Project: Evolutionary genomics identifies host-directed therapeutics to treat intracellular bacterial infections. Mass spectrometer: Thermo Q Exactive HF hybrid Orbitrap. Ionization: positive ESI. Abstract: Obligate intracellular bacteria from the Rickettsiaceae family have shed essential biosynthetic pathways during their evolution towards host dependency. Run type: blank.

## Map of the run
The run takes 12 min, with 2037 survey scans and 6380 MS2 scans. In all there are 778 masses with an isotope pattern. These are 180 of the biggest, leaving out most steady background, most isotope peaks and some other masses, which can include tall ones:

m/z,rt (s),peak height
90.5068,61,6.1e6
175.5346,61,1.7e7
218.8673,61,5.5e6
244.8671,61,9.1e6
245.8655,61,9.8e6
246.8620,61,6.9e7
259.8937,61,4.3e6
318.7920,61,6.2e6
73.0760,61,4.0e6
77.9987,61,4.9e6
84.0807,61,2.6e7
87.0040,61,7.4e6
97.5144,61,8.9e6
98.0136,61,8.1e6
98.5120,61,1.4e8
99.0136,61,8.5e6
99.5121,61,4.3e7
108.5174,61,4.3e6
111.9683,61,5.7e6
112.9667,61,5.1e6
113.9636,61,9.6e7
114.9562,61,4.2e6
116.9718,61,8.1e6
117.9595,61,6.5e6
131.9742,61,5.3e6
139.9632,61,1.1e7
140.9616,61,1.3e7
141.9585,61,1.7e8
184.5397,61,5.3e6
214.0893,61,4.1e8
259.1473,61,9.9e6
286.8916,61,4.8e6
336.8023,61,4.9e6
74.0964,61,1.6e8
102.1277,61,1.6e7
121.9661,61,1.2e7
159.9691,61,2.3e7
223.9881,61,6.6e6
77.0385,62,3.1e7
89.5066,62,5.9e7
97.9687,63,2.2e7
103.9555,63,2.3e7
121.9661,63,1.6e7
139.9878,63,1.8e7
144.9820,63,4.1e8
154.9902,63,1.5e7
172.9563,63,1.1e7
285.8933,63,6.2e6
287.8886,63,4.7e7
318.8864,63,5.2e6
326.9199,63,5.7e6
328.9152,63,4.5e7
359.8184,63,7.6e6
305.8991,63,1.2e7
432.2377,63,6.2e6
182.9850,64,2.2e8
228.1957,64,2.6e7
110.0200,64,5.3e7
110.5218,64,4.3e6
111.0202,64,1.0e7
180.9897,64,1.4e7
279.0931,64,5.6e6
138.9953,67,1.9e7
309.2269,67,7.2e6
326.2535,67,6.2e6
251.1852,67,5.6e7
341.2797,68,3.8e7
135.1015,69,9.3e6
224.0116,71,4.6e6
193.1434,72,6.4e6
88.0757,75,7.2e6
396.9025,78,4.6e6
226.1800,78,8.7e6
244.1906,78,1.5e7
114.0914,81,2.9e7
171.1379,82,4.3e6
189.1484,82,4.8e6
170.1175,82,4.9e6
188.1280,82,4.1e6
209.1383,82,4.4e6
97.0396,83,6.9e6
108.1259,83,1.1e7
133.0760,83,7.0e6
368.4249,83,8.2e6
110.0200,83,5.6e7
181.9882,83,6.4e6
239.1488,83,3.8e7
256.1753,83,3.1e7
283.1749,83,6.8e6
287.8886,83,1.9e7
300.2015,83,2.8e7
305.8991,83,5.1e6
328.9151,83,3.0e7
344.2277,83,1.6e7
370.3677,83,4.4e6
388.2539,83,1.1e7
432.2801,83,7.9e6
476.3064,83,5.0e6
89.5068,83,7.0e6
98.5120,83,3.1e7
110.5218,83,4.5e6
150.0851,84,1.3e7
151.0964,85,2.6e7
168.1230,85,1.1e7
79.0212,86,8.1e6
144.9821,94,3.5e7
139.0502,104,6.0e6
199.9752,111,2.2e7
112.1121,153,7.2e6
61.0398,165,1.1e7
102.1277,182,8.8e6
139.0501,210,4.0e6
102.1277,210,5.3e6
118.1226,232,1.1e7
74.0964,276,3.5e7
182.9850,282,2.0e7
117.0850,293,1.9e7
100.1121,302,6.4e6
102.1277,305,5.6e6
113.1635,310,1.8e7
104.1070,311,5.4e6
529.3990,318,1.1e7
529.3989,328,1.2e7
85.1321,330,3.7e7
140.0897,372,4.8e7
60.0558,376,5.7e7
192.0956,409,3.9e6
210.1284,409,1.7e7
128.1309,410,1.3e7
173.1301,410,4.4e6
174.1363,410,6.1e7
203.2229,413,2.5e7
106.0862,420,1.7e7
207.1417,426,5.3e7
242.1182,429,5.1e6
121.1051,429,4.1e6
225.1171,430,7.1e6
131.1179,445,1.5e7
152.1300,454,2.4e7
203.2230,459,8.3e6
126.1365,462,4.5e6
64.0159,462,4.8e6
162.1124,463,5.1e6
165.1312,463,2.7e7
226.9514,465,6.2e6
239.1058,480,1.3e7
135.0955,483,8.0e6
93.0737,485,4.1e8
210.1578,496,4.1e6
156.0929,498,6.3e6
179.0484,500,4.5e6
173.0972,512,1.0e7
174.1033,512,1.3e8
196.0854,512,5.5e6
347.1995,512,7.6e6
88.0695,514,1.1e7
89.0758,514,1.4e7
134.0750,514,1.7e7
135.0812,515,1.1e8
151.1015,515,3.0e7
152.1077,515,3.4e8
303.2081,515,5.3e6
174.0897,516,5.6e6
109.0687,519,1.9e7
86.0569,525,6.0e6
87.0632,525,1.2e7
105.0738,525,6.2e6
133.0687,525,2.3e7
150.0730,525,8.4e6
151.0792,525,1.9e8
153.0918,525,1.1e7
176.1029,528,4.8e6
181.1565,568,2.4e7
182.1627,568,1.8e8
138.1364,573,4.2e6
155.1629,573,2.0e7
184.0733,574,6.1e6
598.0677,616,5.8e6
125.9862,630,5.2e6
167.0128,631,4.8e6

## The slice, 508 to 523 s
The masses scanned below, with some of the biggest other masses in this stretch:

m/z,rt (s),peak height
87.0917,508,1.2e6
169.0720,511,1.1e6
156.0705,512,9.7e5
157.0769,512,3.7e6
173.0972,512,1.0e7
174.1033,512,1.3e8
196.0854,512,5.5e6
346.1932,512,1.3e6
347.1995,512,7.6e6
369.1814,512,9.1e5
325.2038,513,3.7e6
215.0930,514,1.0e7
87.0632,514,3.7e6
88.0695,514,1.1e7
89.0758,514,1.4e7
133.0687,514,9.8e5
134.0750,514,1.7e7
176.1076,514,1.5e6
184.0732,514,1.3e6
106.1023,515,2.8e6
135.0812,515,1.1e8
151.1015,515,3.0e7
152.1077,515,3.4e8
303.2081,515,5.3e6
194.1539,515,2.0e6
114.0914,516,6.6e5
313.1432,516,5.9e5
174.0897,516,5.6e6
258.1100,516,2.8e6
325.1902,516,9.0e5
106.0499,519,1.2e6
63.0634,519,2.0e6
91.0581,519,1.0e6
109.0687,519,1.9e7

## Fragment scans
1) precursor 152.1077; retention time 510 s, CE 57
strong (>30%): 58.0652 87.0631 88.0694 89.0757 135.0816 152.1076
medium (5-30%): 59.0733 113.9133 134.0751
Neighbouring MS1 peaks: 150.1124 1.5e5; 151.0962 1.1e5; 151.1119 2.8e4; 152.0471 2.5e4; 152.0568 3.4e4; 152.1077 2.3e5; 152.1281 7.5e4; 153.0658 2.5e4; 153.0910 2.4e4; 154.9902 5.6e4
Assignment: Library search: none. No confident formula. Losses from the precursor: NH3 to 135.0816. Fragments with one fitting formula: 58.0652 C3H8N+.

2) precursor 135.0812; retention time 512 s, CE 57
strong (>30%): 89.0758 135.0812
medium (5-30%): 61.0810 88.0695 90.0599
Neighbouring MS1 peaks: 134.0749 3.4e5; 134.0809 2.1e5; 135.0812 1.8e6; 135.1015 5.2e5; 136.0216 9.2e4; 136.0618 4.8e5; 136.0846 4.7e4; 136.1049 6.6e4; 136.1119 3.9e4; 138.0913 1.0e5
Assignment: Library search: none. No confident formula. Losses from the precursor: CH2O2 to 89.0758, C2H2O3 to 61.0810.

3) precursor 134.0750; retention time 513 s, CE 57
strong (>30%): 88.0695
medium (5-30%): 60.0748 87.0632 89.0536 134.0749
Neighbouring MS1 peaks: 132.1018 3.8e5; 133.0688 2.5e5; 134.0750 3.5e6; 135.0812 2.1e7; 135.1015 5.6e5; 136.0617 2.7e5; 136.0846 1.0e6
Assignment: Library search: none. No confident formula. Losses from the precursor: CH2O2 to 88.0695, C2H2O3 to 60.0748.

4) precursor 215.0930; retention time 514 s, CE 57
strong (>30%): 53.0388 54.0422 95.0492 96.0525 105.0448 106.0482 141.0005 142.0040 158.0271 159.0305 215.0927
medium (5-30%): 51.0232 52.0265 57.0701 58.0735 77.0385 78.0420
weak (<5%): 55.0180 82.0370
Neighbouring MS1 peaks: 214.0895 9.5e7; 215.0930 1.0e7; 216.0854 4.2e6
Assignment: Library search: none. No confident formula. Losses from the precursor: C4H8 to 159.0305. Fragments with one fitting formula: 105.0448 C6H5N2+, 95.0492 C6H7O+, 77.0385 C6H5+, 57.0701 C4H9+, 53.0388 C4H5+, 51.0232 C4H3+.

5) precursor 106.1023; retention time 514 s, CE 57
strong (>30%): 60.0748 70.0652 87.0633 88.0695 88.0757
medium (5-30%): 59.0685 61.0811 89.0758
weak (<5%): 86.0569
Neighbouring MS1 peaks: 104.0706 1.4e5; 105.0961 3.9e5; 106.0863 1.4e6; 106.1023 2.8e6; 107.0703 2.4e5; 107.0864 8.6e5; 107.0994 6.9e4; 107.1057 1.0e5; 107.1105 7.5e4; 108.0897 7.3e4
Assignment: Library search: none. No confident formula.

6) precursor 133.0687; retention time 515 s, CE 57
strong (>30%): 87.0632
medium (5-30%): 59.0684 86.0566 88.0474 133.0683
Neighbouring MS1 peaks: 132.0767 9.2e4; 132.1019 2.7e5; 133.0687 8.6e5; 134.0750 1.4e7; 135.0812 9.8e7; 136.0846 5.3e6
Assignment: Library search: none. No confident formula. Losses from the precursor: CH2O2 to 87.0632, C2H2O3 to 59.0684.

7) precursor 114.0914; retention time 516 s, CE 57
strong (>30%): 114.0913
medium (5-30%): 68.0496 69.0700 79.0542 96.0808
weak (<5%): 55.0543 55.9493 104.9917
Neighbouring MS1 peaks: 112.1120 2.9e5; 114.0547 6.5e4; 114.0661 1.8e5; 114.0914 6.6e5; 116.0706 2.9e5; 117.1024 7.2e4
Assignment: Composition C6H12NO+; not identified further. (p = 1.00).
Peak formulas, by exact mass:
- 55.0543 C4H7+
- 68.0496 C4H6N+
- 69.0700 C5H9+
- 79.0542 C6H7+
- 96.0808 C6H10N+
- 114.0913 C6H12NO+ precursor

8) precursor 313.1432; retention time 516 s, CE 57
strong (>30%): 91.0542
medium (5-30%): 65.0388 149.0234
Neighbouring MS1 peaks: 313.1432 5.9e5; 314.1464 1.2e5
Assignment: [M+H]+ of C19H20O4; probably Benzyl butyl phthalate, CCCCOC(=O)c1ccccc1C(=O)OCc1ccccc1 or a near isomer. (p = 0.85). Likely class: Benzene and substituted derivatives.
Peak formulas, by exact mass:
- 65.0388 C5H5+
- 91.0542 C7H7+
- 149.0234 C8H5O3+

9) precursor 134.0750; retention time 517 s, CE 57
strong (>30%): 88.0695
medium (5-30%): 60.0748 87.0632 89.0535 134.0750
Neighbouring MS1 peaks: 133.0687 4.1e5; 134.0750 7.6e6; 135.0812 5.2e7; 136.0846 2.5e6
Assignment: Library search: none. No confident formula. Losses from the precursor: CH2O2 to 88.0695, C2H2O3 to 60.0748.

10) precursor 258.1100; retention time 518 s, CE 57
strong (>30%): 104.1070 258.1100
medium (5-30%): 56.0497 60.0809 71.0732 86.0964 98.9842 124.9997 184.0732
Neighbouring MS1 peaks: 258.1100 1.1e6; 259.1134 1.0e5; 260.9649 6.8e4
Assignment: Glycero-3-phosphocholine, C8H20NO6P, [M+H]+, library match (level 2). SMILES C[N+](C)(C)CCOP(=O)([O-])OCC(O)CO.
Peak formulas, by exact mass:
- 56.0497 C3H6N+
- 60.0809 C3H10N+
- 86.0964 C5H12N+
- 98.9842 H4O4P+
- 104.1070 C5H14NO+
- 124.9997 C2H6O4P+
- 184.0732 C5H15NO4P+
- 258.1100 C8H21NO6P+ precursor

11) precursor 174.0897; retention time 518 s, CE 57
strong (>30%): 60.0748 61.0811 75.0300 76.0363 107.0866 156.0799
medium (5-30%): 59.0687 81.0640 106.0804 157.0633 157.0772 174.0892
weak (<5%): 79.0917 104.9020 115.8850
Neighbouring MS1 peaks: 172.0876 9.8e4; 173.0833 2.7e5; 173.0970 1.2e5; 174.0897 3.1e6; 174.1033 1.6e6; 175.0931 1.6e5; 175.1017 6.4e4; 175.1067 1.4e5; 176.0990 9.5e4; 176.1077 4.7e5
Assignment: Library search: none. No confident formula. Losses from the precursor: NH3 to 157.0633, H2O to 156.0799.

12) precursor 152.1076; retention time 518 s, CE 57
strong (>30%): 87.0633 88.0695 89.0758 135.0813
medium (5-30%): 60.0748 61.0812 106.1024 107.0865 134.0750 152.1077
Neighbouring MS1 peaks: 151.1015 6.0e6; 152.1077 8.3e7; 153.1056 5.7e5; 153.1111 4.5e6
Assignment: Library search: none. No confident formula. Losses from the precursor: NH3 to 135.0813, CH2O2 to 106.1024.

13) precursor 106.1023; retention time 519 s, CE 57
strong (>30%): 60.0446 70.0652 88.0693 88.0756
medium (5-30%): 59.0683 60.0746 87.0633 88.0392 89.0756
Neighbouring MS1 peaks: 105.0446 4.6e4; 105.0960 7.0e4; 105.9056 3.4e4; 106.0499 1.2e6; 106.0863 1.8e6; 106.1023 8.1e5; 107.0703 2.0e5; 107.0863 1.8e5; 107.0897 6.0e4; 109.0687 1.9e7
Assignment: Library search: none. No confident formula. The spectrum may be mixed.

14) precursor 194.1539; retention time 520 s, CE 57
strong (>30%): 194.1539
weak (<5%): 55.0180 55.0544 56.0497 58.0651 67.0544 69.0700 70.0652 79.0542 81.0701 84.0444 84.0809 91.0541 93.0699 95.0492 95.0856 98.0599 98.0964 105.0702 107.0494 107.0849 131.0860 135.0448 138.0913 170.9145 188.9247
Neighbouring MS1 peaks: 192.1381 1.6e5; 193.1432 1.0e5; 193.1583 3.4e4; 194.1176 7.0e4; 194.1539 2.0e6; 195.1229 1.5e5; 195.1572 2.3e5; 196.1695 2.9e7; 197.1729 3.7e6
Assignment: Likely formula C12H19NO ([M+H]+, ion C12H20NO+). (p = 0.84).
Possible structures for C12H19NO [M+H]+ (probability):
- 1-azatricyclo[7.3.1.05,13]tridecan-2-one, O=C1CCC2CCCC3CCCN1C32: 0.15
- 4-methyl-9-azatricyclo[7.3.0.03,5]dodecan-8-one, CC1C2CCC(=O)N3CCCC3CC12: 0.06
- C=CCC1CCCC(=O)N2CCCC12: 0.05
- not listed: 0.74
Peak formulas, by exact mass:
- 55.0180 C3H3O+
- 55.0544 C4H7+
- 56.0497 C3H6N+
- 58.0651 C3H8N+
- 67.0544 C5H7+
- 69.0700 C5H9+
- 70.0652 C4H8N+
- 79.0542 C6H7+
- 81.0701 C6H9+
- 84.0444 C4H6NO+
- 84.0809 C5H10N+
- 91.0541 C7H7+
- 93.0699 C7H9+
- 95.0492 C6H7O+
- 95.0856 C7H11+
- 98.0599 C5H8NO+
- 98.0964 C6H12N+
- 105.0702 C8H9+
- 107.0494 C7H7O+
- 107.0849 C8H11+
- 131.0860 C10H11+
- 138.0913 C8H12NO+
- 194.1539 C12H20NO+ precursor

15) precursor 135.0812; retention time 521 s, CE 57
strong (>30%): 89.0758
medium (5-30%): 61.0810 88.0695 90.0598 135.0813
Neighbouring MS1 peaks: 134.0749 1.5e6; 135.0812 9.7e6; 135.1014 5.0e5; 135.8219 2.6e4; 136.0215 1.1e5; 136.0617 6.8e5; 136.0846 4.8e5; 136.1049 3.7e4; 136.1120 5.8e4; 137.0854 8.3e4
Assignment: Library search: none. No confident formula. Losses from the precursor: CH2O2 to 89.0758, C2H2O3 to 61.0810.

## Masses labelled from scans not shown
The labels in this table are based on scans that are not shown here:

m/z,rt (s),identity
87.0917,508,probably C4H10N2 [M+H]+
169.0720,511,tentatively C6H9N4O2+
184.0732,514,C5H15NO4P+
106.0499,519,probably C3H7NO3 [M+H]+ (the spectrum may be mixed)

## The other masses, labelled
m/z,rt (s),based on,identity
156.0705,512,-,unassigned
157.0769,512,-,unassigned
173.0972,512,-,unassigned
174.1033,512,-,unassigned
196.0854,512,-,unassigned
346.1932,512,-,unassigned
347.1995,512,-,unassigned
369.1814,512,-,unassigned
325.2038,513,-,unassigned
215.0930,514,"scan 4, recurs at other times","unassigned (perhaps background, or a peak's tail)"
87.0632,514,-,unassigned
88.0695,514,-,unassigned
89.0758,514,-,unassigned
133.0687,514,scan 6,unassigned
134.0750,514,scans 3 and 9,unassigned
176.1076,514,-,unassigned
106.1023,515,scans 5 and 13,unassigned
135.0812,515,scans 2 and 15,unassigned
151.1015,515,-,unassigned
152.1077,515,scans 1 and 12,unassigned
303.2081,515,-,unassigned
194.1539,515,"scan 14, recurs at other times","probably C12H19NO [M+H]+ (perhaps background, or a peak's tail)"
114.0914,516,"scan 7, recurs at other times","C6H12NO+ (perhaps background, or a peak's tail)"
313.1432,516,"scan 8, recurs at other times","likely Benzyl butyl phthalate or an isomer, C19H20O4 [M+H]+, usually a lab contaminant (perhaps background, or a peak's tail)"
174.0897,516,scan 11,unassigned
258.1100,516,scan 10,"putatively Glycero-3-phosphocholine, C8H20NO6P [M+H]+"
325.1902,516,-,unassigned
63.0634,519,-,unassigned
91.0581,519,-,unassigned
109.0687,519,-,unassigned